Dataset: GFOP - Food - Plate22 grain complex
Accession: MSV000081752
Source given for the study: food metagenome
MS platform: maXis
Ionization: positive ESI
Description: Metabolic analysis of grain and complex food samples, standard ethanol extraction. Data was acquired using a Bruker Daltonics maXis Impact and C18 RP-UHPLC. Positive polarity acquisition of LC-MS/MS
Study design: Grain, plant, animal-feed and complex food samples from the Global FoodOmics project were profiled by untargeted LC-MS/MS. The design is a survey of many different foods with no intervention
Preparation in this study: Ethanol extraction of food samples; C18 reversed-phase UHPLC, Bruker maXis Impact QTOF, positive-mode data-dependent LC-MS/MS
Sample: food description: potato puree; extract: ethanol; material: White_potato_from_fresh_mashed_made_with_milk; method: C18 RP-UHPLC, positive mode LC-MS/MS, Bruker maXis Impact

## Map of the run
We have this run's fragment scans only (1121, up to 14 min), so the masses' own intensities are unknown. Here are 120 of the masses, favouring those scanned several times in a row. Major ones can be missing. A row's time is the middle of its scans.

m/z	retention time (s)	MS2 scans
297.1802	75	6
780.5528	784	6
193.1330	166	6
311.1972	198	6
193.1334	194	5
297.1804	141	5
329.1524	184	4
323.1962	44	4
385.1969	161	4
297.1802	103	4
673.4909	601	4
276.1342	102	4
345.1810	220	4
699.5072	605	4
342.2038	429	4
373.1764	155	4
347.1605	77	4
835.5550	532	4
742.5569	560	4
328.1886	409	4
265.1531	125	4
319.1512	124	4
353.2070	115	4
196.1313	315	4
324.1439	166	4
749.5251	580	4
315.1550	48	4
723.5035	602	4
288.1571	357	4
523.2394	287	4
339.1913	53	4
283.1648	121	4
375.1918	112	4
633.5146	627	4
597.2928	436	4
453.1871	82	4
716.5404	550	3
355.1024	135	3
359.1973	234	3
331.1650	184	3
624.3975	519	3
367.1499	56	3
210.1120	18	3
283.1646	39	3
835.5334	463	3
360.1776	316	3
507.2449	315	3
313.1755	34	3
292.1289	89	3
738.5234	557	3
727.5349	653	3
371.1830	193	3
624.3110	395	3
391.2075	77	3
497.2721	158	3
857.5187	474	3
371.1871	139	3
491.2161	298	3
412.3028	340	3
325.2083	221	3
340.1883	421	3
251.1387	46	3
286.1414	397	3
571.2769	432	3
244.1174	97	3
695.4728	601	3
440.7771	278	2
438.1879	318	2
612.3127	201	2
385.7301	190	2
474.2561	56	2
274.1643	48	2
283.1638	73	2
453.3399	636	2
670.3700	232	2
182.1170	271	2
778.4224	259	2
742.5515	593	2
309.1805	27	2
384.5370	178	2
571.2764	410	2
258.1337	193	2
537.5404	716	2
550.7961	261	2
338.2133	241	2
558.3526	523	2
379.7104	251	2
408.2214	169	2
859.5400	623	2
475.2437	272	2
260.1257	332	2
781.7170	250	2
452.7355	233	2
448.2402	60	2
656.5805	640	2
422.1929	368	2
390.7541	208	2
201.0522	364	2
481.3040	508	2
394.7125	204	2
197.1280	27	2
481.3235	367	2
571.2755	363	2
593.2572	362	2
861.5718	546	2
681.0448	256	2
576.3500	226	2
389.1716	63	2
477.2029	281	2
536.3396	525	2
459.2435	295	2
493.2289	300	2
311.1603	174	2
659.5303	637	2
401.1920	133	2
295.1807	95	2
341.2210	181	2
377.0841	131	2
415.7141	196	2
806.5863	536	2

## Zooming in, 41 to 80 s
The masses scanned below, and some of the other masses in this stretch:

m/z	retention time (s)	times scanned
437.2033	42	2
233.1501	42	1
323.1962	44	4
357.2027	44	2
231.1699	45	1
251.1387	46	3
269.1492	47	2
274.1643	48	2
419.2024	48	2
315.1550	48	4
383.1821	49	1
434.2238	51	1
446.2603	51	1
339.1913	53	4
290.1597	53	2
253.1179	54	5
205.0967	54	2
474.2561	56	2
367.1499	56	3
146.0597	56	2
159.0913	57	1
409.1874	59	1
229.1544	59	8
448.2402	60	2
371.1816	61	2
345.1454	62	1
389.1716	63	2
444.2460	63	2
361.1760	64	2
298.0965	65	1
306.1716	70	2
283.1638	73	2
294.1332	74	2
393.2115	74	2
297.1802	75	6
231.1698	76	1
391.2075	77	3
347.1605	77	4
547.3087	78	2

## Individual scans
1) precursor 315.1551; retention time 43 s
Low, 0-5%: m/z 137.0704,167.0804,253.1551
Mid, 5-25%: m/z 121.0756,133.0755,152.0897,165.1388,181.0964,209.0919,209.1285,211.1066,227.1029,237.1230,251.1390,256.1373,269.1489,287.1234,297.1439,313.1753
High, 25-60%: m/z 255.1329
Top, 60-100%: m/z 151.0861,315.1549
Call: Best ion formula, uncertain: C14H23N2O6+.
Fragment ions: m/z 121.0756 C7H9N2+ (C7H14O6 lost) | m/z 133.0755 C8H9N2+ (C6H14O6 lost) | m/z 151.0861 C8H11N2O+ (C6H12O5 lost) | m/z 165.1388 C10H17N2+ (C4H6O6 lost) | m/z 167.0804 C8H11N2O2+ (C6H12O4 lost) | m/z 181.0964 C9H13N2O2+ (C5H10O4 lost) | m/z 209.0919 C10H13N2O3+ (C4H10O3 lost) | m/z 209.1285 C11H17N2O2+ (C3H6O4 lost) | m/z 211.1066 C10H15N2O3+ (C4H8O3 lost) | m/z 227.1029 C10H15N2O4+ (C4H8O2 lost) | m/z 237.1230 C12H17N2O3+ (C2H6O3 lost) | m/z 251.1390 C13H19N2O3+ (CH2O2 + H2O lost) | m/z 253.1551 C13H21N2O3+ (CH2O3 lost) | m/z 255.1329 C12H19N2O4+ (C2H4O2 lost) | m/z 269.1489 C13H21N2O4+ (CH2O2 lost) | m/z 287.1234 C12H19N2O6+ (C2H4 lost) | m/z 297.1439 C14H21N2O5+ (H2O lost) | m/z 315.1549 C14H23N2O6+ precursor

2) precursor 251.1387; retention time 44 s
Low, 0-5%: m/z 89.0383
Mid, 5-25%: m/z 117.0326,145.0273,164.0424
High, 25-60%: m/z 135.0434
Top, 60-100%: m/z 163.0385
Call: Likely Caffeoyl putrescin, NCCCCNC(=O)C=Cc1ccc(O)c(O)c1 (C13H18N2O3, [M+H]+). Likely class: Cinnamic acids and derivatives.
Fragment ions: m/z 117.0326 C8H5O+ (C5H14N2O2 lost) | m/z 135.0434 C8H7O2+ from *C=Cc1ccc(O)c(O)c1 | m/z 163.0385 C9H7O3+ caffeoyl acylium
Possible structures for C13H18N2O3 [M+H]+ (probability): Caffeoyl putrescin, NCCCCNC(=O)C=Cc1ccc(O)c(O)c1, p=0.88 | none of these, p=0.12

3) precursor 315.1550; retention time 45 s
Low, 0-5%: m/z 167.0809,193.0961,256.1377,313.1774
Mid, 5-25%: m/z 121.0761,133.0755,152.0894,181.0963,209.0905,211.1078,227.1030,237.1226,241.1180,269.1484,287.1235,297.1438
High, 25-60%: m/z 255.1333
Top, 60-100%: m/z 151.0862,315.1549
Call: Best ion formula, uncertain: C14H23N2O6+.
Fragment ions: m/z 121.0761 C7H9N2+ (C7H14O6 lost) | m/z 133.0755 C8H9N2+ (C6H14O6 lost) | m/z 151.0862 C8H11N2O+ (C6H12O5 lost) | m/z 167.0809 C8H11N2O2+ (C6H12O4 lost) | m/z 181.0963 C9H13N2O2+ (C5H10O4 lost) | m/z 209.0905 C10H13N2O3+ (C4H10O3 lost) | m/z 211.1078 C10H15N2O3+ (C4H8O3 lost) | m/z 227.1030 C10H15N2O4+ (C4H8O2 lost) | m/z 237.1226 C12H17N2O3+ (C2H6O3 lost) | m/z 241.1180 C11H17N2O4+ (C3H6O2 lost) | m/z 255.1333 C12H19N2O4+ (C2H4O2 lost) | m/z 269.1484 C13H21N2O4+ (CH2O2 lost) | m/z 287.1235 C12H19N2O6+ (C2H4 lost) | m/z 297.1438 C14H21N2O5+ (H2O lost) | m/z 315.1549 C14H23N2O6+ precursor

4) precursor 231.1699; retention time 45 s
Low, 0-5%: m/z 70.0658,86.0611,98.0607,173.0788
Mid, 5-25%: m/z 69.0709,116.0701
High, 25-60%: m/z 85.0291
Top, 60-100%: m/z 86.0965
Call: Likely formula C11H22N2O3 ([M+H]+, ion C11H23N2O3+). Likely class: Carboxylic acids and derivatives.
Fragment ions: m/z 69.0709 C5H9+ (C6H14N2O3 lost) | m/z 85.0291 C4H5O2+ (C7H18N2O lost) | m/z 86.0965 C5H12N+ (C6H11NO3 lost) | m/z 98.0607 C5H8NO+ (C6H15NO2 lost) | m/z 116.0701 C5H10NO2+ (C6H13NO lost)
Possible structures for C11H22N2O3 [M+H]+ (probability): H-Ile-Val-OH, CCC(C)C(N)C(=O)NC(C(=O)O)C(C)C, p=0.11 | Leucylvaline, CC(C)CC(N)C(=O)NC(C(=O)O)C(C)C, p=0.05 | none of these, p=0.84

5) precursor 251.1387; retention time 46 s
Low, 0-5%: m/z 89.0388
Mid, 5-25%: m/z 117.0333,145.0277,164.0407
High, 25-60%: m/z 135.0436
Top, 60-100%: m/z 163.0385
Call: Likely Caffeoyl putrescin, NCCCCNC(=O)C=Cc1ccc(O)c(O)c1 (C13H18N2O3, [M+H]+). Likely class: Cinnamic acids and derivatives.
Fragment ions: m/z 89.0388 C7H5+ (C6H14N2O3 lost) | m/z 117.0333 C8H5O+ (C5H14N2O2 lost) | m/z 135.0436 C8H7O2+ from *C=Cc1ccc(O)c(O)c1 | m/z 163.0385 C9H7O3+ caffeoyl acylium
Possible structures for C13H18N2O3 [M+H]+ (probability): Caffeoyl putrescin, NCCCCNC(=O)C=Cc1ccc(O)c(O)c1, p=0.88 | none of these, p=0.12

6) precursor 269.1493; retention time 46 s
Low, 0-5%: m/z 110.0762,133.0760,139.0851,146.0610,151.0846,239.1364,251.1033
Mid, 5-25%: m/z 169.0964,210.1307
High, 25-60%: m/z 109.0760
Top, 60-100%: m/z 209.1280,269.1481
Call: Likely formula C13H20N2O4 ([M+H]+, ion C13H21N2O4+).
Fragment ions: m/z 109.0760 C6H9N2+ (C7H12O4 lost) | m/z 139.0851 C7H11N2O+ (C6H10O3 lost) | m/z 151.0846 C8H11N2O+ (C5H10O3 lost) | m/z 169.0964 C8H13N2O2+ (C5H8O2 lost) | m/z 209.1280 C11H17N2O2+ (C2H4O2 lost) | m/z 269.1481 C13H21N2O4+ precursor

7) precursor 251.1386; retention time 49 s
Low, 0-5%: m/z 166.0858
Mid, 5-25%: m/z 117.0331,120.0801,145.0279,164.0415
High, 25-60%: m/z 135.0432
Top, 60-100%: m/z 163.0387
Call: Likely Caffeoyl putrescin, NCCCCNC(=O)C=Cc1ccc(O)c(O)c1 (C13H18N2O3, [M+H]+). Likely class: Cinnamic acids and derivatives.
Fragment ions: m/z 117.0331 C8H5O+ (C5H14N2O2 lost) | m/z 120.0801 C8H10N+ (C5H9NO3 lost) | m/z 135.0432 C8H7O2+ from *C=Cc1ccc(O)c(O)c1 | m/z 163.0387 C9H7O3+ caffeoyl acylium
Possible structures for C13H18N2O3 [M+H]+ (probability): Caffeoyl putrescin, NCCCCNC(=O)C=Cc1ccc(O)c(O)c1, p=0.87 | none of these, p=0.13

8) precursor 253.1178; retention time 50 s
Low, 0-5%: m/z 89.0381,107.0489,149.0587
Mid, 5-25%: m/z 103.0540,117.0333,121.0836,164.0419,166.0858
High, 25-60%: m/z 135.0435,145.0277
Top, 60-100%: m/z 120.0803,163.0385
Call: [M+H]+ of C12H16N2O4; probably Ser-phe, NC(CO)C(=O)NC(Cc1ccccc1)C(=O)O or a near isomer. Likely class: Carboxylic acids and derivatives.
Fragment ions: m/z 89.0381 C7H5+ (C5H12N2O4 lost) | m/z 103.0540 C8H7+ (C4H10N2O4 lost) | m/z 107.0489 C7H7O+ (C5H10N2O3 lost) | m/z 117.0333 C8H5O+ (C4H12N2O3 lost) | m/z 120.0803 C8H10N+ (C4H7NO4 lost) | m/z 135.0435 C8H7O2+ (C4H10N2O2 lost) | m/z 145.0277 C9H5O2+ | m/z 163.0385 C9H7O3+ (C3H10N2O lost) | m/z 166.0858 C9H12NO2+ (C3H5NO2 lost)
Possible structures for C12H16N2O4 [M+H]+ (probability): Ser-phe, NC(CO)C(=O)NC(Cc1ccccc1)C(=O)O, p=0.44 | none of these, p=0.56

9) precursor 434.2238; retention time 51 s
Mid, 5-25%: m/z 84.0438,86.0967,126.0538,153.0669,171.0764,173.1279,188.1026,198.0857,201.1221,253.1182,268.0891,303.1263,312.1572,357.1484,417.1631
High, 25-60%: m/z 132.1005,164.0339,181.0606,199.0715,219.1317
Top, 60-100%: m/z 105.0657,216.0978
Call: Likely formula C17H31N5O8 ([M+H]+, ion C17H32N5O8+). Likely class: Polypeptides.
Fragment ions: m/z 84.0438 C4H6NO+ | m/z 86.0967 C5H12N+ | m/z 105.0657 C3H9N2O2+ | m/z 126.0538 C6H8NO2+ | m/z 132.1005 C6H14NO2+ | m/z 153.0669 C7H9N2O2+ | m/z 164.0339 C8H6NO3+ | m/z 171.0764 C7H11N2O3+ | m/z 173.1279 C8H17N2O2+ | m/z 181.0606 C8H9N2O3+ | m/z 188.1026 C7H14N3O3+ | m/z 198.0857 C8H12N3O3+ | m/z 199.0715 C8H11N2O4+ | m/z 201.1221 C9H17N2O3+ | m/z 216.0978 C8H14N3O4+ | m/z 219.1317 C9H19N2O4+ | m/z 253.1182 C12H17N2O4+ (C5H15N3O4 lost) | m/z 268.0891 C6H14N5O7+ (C11H18O lost) | m/z 303.1263 C11H19N4O6+ (C6H13NO2 lost) | m/z 312.1572 C14H22N3O5+ (C3H10N2O3 lost)
Possible structures for C17H31N5O8 [M+H]+ (probability): CC(C)CC(NC(=O)C(CO)NC(=O)C(CCC(N)=O)NC(=O)C(N)CO)C(=O)O (in silico), p=0.15 | none of these, p=0.85

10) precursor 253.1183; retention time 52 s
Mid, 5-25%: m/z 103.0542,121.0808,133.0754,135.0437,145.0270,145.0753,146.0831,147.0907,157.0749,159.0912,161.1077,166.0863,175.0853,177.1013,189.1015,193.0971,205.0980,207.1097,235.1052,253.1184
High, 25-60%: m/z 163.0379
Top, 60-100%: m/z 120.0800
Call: Tentatively Ser-phe, NC(CO)C(=O)NC(Cc1ccccc1)C(=O)O or a related isomer (C12H16N2O4, [M+H]+). Likely class: Carboxylic acids and derivatives.
Fragment ions: m/z 103.0542 C8H7+ (C4H10N2O4 lost) | m/z 120.0800 C8H10N+ (C4H7NO4 lost) | m/z 133.0754 C8H9N2+ (C4H8O4 lost) | m/z 135.0437 C8H7O2+ (C4H10N2O2 lost) | m/z 145.0270 C9H5O2+ | m/z 145.0753 C9H9N2+ (C3H8O4 lost) | m/z 147.0907 C9H11N2+ (C3H6O4 lost) | m/z 157.0749 C10H9N2+ | m/z 159.0912 C10H11N2+ (C2H6O4 lost) | m/z 161.1077 C10H13N2+ (C2H4O4 lost) | m/z 163.0379 C9H7O3+ (C3H10N2O lost) | m/z 166.0863 C9H12NO2+ (C3H5NO2 lost) | m/z 175.0853 C10H11N2O+ (C2H6O3 lost) | m/z 177.1013 C10H13N2O+ (C2H4O3 lost) | m/z 189.1015 C11H13N2O+ (CH2O2 + H2O lost) | m/z 193.0971 C10H13N2O2+ (C2H4O2 lost) | m/z 205.0980 C11H13N2O2+ (CH4O2 lost) | m/z 207.1097 C11H15N2O2+ (CH2O2 lost) | m/z 235.1052 C12H15N2O3+ (H2O lost) | m/z 253.1184 C12H17N2O4+ precursor
Possible structures for C12H16N2O4 [M+H]+ (probability): Ser-phe, NC(CO)C(=O)NC(Cc1ccccc1)C(=O)O, p=0.32 | none of these, p=0.68

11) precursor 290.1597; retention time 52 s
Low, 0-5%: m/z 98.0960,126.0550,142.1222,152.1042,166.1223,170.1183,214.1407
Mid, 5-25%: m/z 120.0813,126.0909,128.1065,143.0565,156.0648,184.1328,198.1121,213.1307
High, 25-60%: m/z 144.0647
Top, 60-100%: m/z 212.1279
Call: Likely formula C13H23NO6 ([M+H]+, ion C13H24NO6+).
Fragment ions: m/z 120.0813 C8H10N+ | m/z 126.0550 C6H8NO2+ (C7H16O4 lost) | m/z 126.0909 C7H12NO+ (C6H12O5 lost) | m/z 128.1065 C7H14NO+ (C6H10O5 lost) | m/z 144.0647 C6H10NO3+ (C7H14O3 lost) | m/z 156.0648 C7H10NO3+ (C6H14O3 lost) | m/z 166.1223 C10H16NO+ (C3H8O5 lost) | m/z 170.1183 C9H16NO2+ (C4H8O4 lost) | m/z 184.1328 C10H18NO2+ (C3H6O4 lost) | m/z 198.1121 C10H16NO3+ (C3H8O3 lost) | m/z 212.1279 C11H18NO3+ (C2H6O3 lost)

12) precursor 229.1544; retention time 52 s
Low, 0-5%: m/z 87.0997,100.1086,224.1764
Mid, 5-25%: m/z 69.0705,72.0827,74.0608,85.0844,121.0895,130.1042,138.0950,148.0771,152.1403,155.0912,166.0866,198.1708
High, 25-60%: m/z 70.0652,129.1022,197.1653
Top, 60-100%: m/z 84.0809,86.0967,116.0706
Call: Likely formula C11H20N2O3 ([M+H]+, ion C11H21N2O3+). Likely class: Carboxylic acids and derivatives.
Fragment ions: m/z 69.0705 C5H9+ (C6H12N2O3 lost) | m/z 70.0652 C4H8N+ (C7H13NO3 lost) | m/z 74.0608 C3H8NO+ (C8H13NO2 lost) | m/z 84.0809 C5H10N+ (C6H11NO3 lost) | m/z 86.0967 C5H12N+ (C6H9NO3 lost) | m/z 116.0706 C5H10NO2+ (C6H11NO lost) | m/z 129.1022 C6H13N2O+ (C5H8O2 lost) | m/z 166.0866 C9H12NO2+

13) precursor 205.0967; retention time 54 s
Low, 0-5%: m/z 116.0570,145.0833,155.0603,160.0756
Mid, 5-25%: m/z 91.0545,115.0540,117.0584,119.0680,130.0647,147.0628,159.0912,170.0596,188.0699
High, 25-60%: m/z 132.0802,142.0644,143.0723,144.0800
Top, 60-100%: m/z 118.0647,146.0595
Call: Likely Tryptophan, NC(Cc1c[nH]c2ccccc12)C(=O)O (C11H12N2O2, [M+H]+). Likely class: Indoles and derivatives.
Fragment ions: m/z 91.0545 C7H7+ (C4H6N2O2 lost) | m/z 115.0540 C9H7+ (C2H6N2O2 lost) | m/z 118.0647 C8H8N+ from *c1c[nH]c2ccccc12 | m/z 130.0647 C9H8N+ indolylmethyl (quinolinium) | m/z 132.0802 C9H10N+ from *Cc1c[nH]c2ccccc12 | m/z 142.0644 C10H8N+ (CH5NO2 lost) | m/z 144.0800 C10H10N+ (CH3NO2 lost) | m/z 146.0595 C9H8NO+ (C2H5NO lost) | m/z 159.0912 C10H11N2+ tryptophan immonium | m/z 170.0596 C11H8NO+ (H2O + NH3 lost) | m/z 188.0699 C11H10NO2+ (NH3 lost)
Possible structures for C11H12N2O2 [M+H]+ (probability): Tryptophan, NC(Cc1c[nH]c2ccccc12)C(=O)O, p=0.72 | none of these, p=0.28

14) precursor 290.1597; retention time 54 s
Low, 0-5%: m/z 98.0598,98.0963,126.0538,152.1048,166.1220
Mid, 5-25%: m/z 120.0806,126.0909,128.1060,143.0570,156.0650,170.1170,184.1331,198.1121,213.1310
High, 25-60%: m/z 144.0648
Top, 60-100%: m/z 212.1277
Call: Likely formula C13H23NO6 ([M+H]+, ion C13H24NO6+).
Fragment ions: m/z 120.0806 C8H10N+ | m/z 126.0909 C7H12NO+ (C6H12O5 lost) | m/z 128.1060 C7H14NO+ (C6H10O5 lost) | m/z 144.0648 C6H10NO3+ (C7H14O3 lost) | m/z 156.0650 C7H10NO3+ (C6H14O3 lost) | m/z 166.1220 C10H16NO+ (C3H8O5 lost) | m/z 170.1170 C9H16NO2+ (C4H8O4 lost) | m/z 184.1331 C10H18NO2+ (C3H6O4 lost) | m/z 198.1121 C10H16NO3+ (C3H8O3 lost) | m/z 212.1277 C11H18NO3+ (C2H6O3 lost)

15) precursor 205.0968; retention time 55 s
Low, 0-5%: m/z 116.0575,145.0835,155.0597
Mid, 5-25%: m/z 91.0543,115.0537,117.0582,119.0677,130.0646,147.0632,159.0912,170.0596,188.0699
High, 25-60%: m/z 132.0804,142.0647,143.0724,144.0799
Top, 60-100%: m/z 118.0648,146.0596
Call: Likely Tryptophan, NC(Cc1c[nH]c2ccccc12)C(=O)O (C11H12N2O2, [M+H]+). Likely class: Indoles and derivatives.
Fragment ions: m/z 91.0543 C7H7+ (C4H6N2O2 lost) | m/z 115.0537 C9H7+ (C2H6N2O2 lost) | m/z 118.0648 C8H8N+ from *c1c[nH]c2ccccc12 | m/z 130.0646 C9H8N+ indolylmethyl (quinolinium) | m/z 132.0804 C9H10N+ from *Cc1c[nH]c2ccccc12 | m/z 142.0647 C10H8N+ (CH5NO2 lost) | m/z 144.0799 C10H10N+ (CH3NO2 lost) | m/z 146.0596 C9H8NO+ (C2H5NO lost) | m/z 159.0912 C10H11N2+ tryptophan immonium | m/z 170.0596 C11H8NO+ (H2O + NH3 lost) | m/z 188.0699 C11H10NO2+ (NH3 lost)
Possible structures for C11H12N2O2 [M+H]+ (probability): Tryptophan, NC(Cc1c[nH]c2ccccc12)C(=O)O, p=0.72 | none of these, p=0.28

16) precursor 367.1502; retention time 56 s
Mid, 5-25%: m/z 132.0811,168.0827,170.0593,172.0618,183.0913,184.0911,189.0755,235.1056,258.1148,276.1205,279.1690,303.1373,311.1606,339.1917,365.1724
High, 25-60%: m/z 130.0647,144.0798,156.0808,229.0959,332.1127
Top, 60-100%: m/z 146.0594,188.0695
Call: [M+H]+ of C17H22N2O7; best candidate, uncertain: 1-beta-D-Glucopyranosyl-L-tryptophan, NC(Cc1cn(C2OC(CO)C(O)C(O)C2O)c2ccccc12)C(=O)O. Likely class: Nucleoside and nucleotide analogues.
Fragment ions: m/z 130.0647 C9H8N+ | m/z 132.0811 C9H10N+ | m/z 144.0798 C10H10N+ | m/z 146.0594 C9H8NO+ | m/z 156.0808 C11H10N+ | m/z 170.0593 C11H8NO+ (C6H15NO6 lost) | m/z 183.0913 C12H11N2+ (C5H12O7 lost) | m/z 188.0695 C11H10NO2+ (C6H13NO5 lost) | m/z 229.0959 C13H13N2O2+ (C4H10O5 lost) | m/z 235.1056 C12H15N2O3+ (C5H8O4 lost) | m/z 276.1205 C15H18NO4+ (C2H5NO3 lost) | m/z 279.1690 C15H23N2O3+ (C2O4 lost) | m/z 311.1606 C15H23N2O5+ (C2O2 lost) | m/z 332.1127 C17H18NO6+ (H2O + NH3 lost)
Possible structures for C17H22N2O7 [M+H]+ (probability): 1-beta-D-Glucopyranosyl-L-tryptophan, NC(Cc1cn(C2OC(CO)C(O)C(O)C2O)c2ccccc12)C(=O)O, p=0.69 | Tryptophan 2-C-mannoside, NC(Cc1c(C2OC(CO)C(O)C(O)C2O)[nH]c2ccccc12)C(=O)O, p=0.09 | none of these, p=0.22

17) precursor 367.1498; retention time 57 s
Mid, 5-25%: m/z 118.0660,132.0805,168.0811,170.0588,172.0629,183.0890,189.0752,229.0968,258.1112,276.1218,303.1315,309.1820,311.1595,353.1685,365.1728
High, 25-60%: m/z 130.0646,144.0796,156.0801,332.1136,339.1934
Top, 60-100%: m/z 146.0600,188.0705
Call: [M+H]+ of C17H22N2O7; best candidate, uncertain: 1-beta-D-Glucopyranosyl-L-tryptophan, NC(Cc1cn(C2OC(CO)C(O)C(O)C2O)c2ccccc12)C(=O)O. Likely class: Nucleoside and nucleotide analogues.
Fragment ions: m/z 118.0660 C8H8N+ | m/z 130.0646 C9H8N+ | m/z 132.0805 C9H10N+ | m/z 144.0796 C10H10N+ | m/z 146.0600 C9H8NO+ | m/z 156.0801 C11H10N+ | m/z 168.0811 C12H10N+ (C5H13NO7 lost) | m/z 170.0588 C11H8NO+ (C6H15NO6 lost) | m/z 188.0705 C11H10NO2+ (C6H13NO5 lost) | m/z 229.0968 C13H13N2O2+ (C4H10O5 lost) | m/z 258.1112 C15H16NO3+ (C2H7NO4 lost) | m/z 276.1218 C15H18NO4+ (C2H5NO3 lost) | m/z 303.1315 C16H19N2O4+ (CH2O2 + H2O lost) | m/z 311.1595 C15H23N2O5+ (C2O2 lost) | m/z 332.1136 C17H18NO6+ (H2O + NH3 lost)
Possible structures for C17H22N2O7 [M+H]+ (probability): 1-beta-D-Glucopyranosyl-L-tryptophan, NC(Cc1cn(C2OC(CO)C(O)C(O)C2O)c2ccccc12)C(=O)O, p=0.68 | Tryptophan 2-C-mannoside, NC(Cc1c(C2OC(CO)C(O)C(O)C2O)[nH]c2ccccc12)C(=O)O, p=0.09 | none of these, p=0.23

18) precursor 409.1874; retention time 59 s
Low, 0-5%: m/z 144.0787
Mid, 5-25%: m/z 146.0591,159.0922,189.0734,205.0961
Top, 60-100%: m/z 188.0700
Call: Comes out with scan 13, and together they fit one molecule, C11H12N2O2, as [M+H]+ there and [2M+H]+ here. The ion is then C22H25N4O4+.
Fragment ions: m/z 144.0787 C10H10N+ | m/z 146.0591 C9H8NO+ | m/z 159.0922 C10H11N2+ | m/z 188.0700 C11H10NO2+ | m/z 205.0961 C11H13N2O2+

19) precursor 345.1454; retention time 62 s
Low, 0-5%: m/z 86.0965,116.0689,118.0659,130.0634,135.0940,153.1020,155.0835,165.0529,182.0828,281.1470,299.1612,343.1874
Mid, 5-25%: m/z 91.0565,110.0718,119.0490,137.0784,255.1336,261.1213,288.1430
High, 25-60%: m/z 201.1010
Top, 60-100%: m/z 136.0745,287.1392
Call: Tentatively Tyr-Tyr, NC(Cc1ccc(O)cc1)C(=O)NC(Cc1ccc(O)cc1)C(=O)O or a related isomer (C18H20N2O5, [M+H]+). Likely class: Carboxylic acids and derivatives.
Fragment ions: m/z 116.0689 C5H10NO2+ | m/z 118.0659 C8H8N+ | m/z 119.0490 C8H7O+ | m/z 130.0634 C9H8N+ | m/z 136.0745 C8H10NO+ | m/z 153.1020 C8H13N2O+ (C10H8O4 lost) | m/z 155.0835 C12H11+ (C6H10N2O5 lost) | m/z 201.1010 C12H13N2O+ (C6H8O4 lost) | m/z 261.1213 C14H17N2O3+ (C4H4O2 lost) | m/z 287.1392 C16H19N2O3+ (C2H2O2 lost)
Possible structures for C18H20N2O5 [M+H]+ (probability): Tyr-Tyr, NC(Cc1ccc(O)cc1)C(=O)NC(Cc1ccc(O)cc1)C(=O)O, p=0.45 | none of these, p=0.55

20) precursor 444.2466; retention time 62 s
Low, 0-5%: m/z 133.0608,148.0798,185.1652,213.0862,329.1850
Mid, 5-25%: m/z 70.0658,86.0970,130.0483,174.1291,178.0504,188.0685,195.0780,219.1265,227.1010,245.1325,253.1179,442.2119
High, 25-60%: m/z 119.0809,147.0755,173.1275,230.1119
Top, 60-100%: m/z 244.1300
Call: Best ion formula, uncertain: C19H34N5O7+.
Fragment ions: m/z 70.0658 C4H8N+ | m/z 86.0970 C5H12N+ | m/z 119.0809 C4H11N2O2+ | m/z 130.0483 C5H8NO3+ | m/z 133.0608 C4H9N2O3+ | m/z 147.0755 C5H11N2O3+ | m/z 173.1275 C8H17N2O2+ | m/z 178.0504 C9H8NO3+ | m/z 185.1652 C10H21N2O+ | m/z 213.0862 C9H13N2O4+ | m/z 227.1010 C10H15N2O4+ | m/z 230.1119 C9H16N3O4+ | m/z 253.1179 C12H17N2O4+ (C7H17N3O3 lost)

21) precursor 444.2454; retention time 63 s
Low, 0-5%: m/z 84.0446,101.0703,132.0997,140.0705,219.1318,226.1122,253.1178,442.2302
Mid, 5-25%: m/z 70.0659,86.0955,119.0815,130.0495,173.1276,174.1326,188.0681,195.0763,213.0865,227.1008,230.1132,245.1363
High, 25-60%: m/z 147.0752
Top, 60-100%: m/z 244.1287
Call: Best ion formula, uncertain: C19H34N5O7+.
Fragment ions: m/z 70.0659 C4H8N+ | m/z 84.0446 C4H6NO+ | m/z 86.0955 C5H12N+ | m/z 101.0703 C4H9N2O+ | m/z 119.0815 C4H11N2O2+ | m/z 130.0495 C5H8NO3+ | m/z 140.0705 C7H10NO2+ | m/z 147.0752 C5H11N2O3+ | m/z 173.1276 C8H17N2O2+ | m/z 195.0763 C9H11N2O3+ | m/z 213.0865 C9H13N2O4+ | m/z 219.1318 C9H19N2O4+ | m/z 226.1122 C5H16N5O5+ | m/z 227.1008 C10H15N2O4+ | m/z 230.1132 C9H16N3O4+ | m/z 244.1287 C10H18N3O4+ | m/z 245.1363 C12H21O5+ (C7H13N5O2 lost) | m/z 253.1178 C12H17N2O4+ (C7H17N3O3 lost)

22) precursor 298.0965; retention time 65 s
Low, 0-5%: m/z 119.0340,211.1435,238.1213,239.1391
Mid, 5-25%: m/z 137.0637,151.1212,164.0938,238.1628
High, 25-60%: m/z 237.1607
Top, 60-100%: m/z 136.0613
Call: Likely formula C11H15N5O3S ([M+H]+, ion C11H16N5O3S+).
Fragment ions: m/z 136.0613 C5H6N5+ (C6H10O3S lost) | m/z 151.1212 C9H15N2+ (C2HN3O3S lost)
Possible structures for C11H15N5O3S [M+H]+ (probability): 5'-methylthioadenosine, CSCC1OC(n2cnc3c(N)ncnc32)C(O)C1O, p=0.26 | CC1(n2cnc3c(N)ncnc32)OC(CO)C(O)C1S, p=0.03 | none of these, p=0.71

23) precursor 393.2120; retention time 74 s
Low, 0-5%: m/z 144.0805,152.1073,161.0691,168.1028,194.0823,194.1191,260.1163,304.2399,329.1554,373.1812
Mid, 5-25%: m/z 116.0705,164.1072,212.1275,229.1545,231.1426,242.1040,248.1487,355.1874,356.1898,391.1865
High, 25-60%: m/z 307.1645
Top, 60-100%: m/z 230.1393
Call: Best ion formula, uncertain: C17H31N2O8+. What was isolated is the M+2 isotope of that ion.

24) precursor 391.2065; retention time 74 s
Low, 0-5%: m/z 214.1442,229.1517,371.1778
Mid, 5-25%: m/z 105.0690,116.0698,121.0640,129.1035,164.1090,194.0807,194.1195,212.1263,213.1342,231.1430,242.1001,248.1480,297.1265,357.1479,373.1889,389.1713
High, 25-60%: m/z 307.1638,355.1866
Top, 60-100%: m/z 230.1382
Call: Likely formula C17H30N2O8 ([M+H]+, ion C17H31N2O8+). Likely class: Carboxylic acids and derivatives.
Fragment ions: m/z 105.0690 C8H9+ | m/z 116.0698 C5H10NO2+ | m/z 121.0640 C8H9O+ | m/z 129.1035 C6H13N2O+ | m/z 194.0807 C10H12NO3+ | m/z 212.1263 C11H18NO3+ (C6H13NO5 lost) | m/z 214.1442 C11H20NO3+ (C6H11NO5 lost) | m/z 229.1517 C11H21N2O3+ (C6H10O5 lost) | m/z 230.1382 C11H20NO4+ (C6H11NO4 lost) | m/z 242.1001 C11H16NO5+ (C6H15NO3 lost) | m/z 248.1480 C11H22NO5+ (C6H9NO3 lost) | m/z 297.1265 C10H21N2O8+ (C7H10 lost) | m/z 307.1638 C16H23N2O4+ | m/z 355.1866 C17H27N2O6+ (2 H2O lost)
Possible structures for C17H30N2O8 [M+H]+ (probability): CC(C)CC(NCC(=O)C(O)C(O)C(O)CO)C(=O)N1CCCC1C(=O)O (in silico), p=0.17 | CCC(C)C(NCC(=O)C(O)C(O)C(O)CO)C(=O)N1CCCC1C(=O)O (in silico), p=0.03 | none of these, p=0.80

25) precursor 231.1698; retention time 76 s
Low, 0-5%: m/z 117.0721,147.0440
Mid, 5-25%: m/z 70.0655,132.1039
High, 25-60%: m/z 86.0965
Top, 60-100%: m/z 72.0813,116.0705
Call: Likely formula C11H22N2O3 ([M+H]+, ion C11H23N2O3+). Likely class: Carboxylic acids and derivatives.
Fragment ions: m/z 70.0655 C4H8N+ (C7H15NO3 lost) | m/z 72.0813 C4H10N+ (C7H13NO3 lost) | m/z 86.0965 C5H12N+ (C6H11NO3 lost) | m/z 116.0705 C5H10NO2+ (C6H13NO lost)

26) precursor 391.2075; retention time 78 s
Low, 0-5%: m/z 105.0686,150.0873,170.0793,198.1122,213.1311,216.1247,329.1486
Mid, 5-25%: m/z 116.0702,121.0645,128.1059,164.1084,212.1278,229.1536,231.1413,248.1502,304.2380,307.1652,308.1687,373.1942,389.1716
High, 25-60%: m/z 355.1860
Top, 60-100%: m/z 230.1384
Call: Likely formula C17H30N2O8 ([M+H]+, ion C17H31N2O8+). Likely class: Carboxylic acids and derivatives.
Fragment ions: m/z 105.0686 C8H9+ | m/z 116.0702 C5H10NO2+ | m/z 121.0645 C8H9O+ | m/z 128.1059 C7H14NO+ | m/z 170.0793 C8H12NO3+ | m/z 198.1122 C10H16NO3+ (C7H15NO5 lost) | m/z 212.1278 C11H18NO3+ (C6H13NO5 lost) | m/z 216.1247 C10H18NO4+ (C7H13NO4 lost) | m/z 229.1536 C11H21N2O3+ (C6H10O5 lost) | m/z 230.1384 C11H20NO4+ (C6H11NO4 lost) | m/z 248.1502 C11H22NO5+ (C6H9NO3 lost) | m/z 307.1652 C16H23N2O4+ | m/z 355.1860 C17H27N2O6+ (2 H2O lost) | m/z 373.1942 C17H29N2O7+ (H2O lost)
Possible structures for C17H30N2O8 [M+H]+ (probability): CC(C)CC(NCC(=O)C(O)C(O)C(O)CO)C(=O)N1CCCC1C(=O)O (in silico), p=0.17 | CCC(C)C(NCC(=O)C(O)C(O)C(O)CO)C(=O)N1CCCC1C(=O)O (in silico), p=0.03 | none of these, p=0.80

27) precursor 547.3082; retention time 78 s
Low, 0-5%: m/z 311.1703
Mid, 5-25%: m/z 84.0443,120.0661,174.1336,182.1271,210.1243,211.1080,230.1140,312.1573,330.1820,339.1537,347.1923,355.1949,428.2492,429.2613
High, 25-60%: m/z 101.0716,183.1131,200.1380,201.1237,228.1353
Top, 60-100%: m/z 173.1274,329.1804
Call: Likely formula C23H42N6O9 ([M+H]+, ion C23H43N6O9+). Likely class: Carboxylic acids and derivatives.
Fragment ions: m/z 84.0443 C4H6NO+ | m/z 101.0716 C4H9N2O+ | m/z 120.0661 C4H10NO3+ | m/z 173.1274 C8H17N2O2+ | m/z 182.1271 C9H16N3O+ | m/z 183.1131 C9H15N2O2+ | m/z 200.1380 C9H18N3O2+ | m/z 201.1237 C9H17N2O3+ | m/z 211.1080 C10H15N2O3+ | m/z 312.1573 C14H22N3O5+ | m/z 347.1923 C14H27N4O6+ | m/z 428.2492 C19H34N5O6+ (C4H9NO3 lost)
Possible structures for C23H42N6O9 [M+H]+ (probability): CC(C)C(NC(=O)C(CCC(N)=O)NC(=O)C(NC(=O)C(N)C(C)O)C(C)C)C(=O)NC(C(=O)O)C(C)O (in silico), p=0.18 | none of these, p=0.82

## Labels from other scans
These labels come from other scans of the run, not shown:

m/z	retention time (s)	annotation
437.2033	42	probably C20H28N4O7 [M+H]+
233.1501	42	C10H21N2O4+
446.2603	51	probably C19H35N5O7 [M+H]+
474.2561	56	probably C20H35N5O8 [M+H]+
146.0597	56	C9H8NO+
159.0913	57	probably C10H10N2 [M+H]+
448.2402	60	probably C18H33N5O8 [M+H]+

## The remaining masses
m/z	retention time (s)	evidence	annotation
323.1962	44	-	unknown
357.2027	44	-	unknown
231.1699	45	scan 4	probably C11H22N2O3 [M+H]+
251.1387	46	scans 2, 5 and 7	likely Caffeoyl putrescin, C13H18N2O3 [M+H]+
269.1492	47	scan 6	probably C13H20N2O4 [M+H]+
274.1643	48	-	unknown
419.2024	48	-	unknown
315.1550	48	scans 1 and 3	tentatively C14H23N2O6+
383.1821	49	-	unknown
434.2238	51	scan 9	probably C17H31N5O8 [M+H]+
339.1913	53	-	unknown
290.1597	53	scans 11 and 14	probably C13H23NO6 [M+H]+
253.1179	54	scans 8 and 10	likely Ser-phe or an isomer, C12H16N2O4 [M+H]+
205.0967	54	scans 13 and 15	likely Tryptophan, C11H12N2O2 [M+H]+
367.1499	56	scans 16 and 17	tentatively 1-beta-D-Glucopyranosyl-L-tryptophan, C17H22N2O7 [M+H]+
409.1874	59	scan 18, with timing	probably [2M+H]+ of the molecule that gives 205.0967 (likely Tryptophan)
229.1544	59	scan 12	probably C11H20N2O3 [M+H]+
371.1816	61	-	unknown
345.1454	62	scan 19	tentatively Tyr-Tyr or an isomer, C18H20N2O5 [M+H]+
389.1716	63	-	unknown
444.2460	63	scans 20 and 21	tentatively C19H34N5O7+
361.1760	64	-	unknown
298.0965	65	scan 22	probably C11H15N5O3S [M+H]+
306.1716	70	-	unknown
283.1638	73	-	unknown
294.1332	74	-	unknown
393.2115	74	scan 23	perhaps an isotope peak of C17H31N2O8+
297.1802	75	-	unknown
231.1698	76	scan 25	probably C11H22N2O3 [M+H]+
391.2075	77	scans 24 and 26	probably C17H30N2O8 [M+H]+
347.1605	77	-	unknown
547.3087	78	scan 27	probably C23H42N6O9 [M+H]+

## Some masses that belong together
- At 54 s, 2 masses probably come from one molecule, likely Tryptophan (C11H12N2O2): 205.0967 [M+H]+ and 409.1874 [2M+H]+.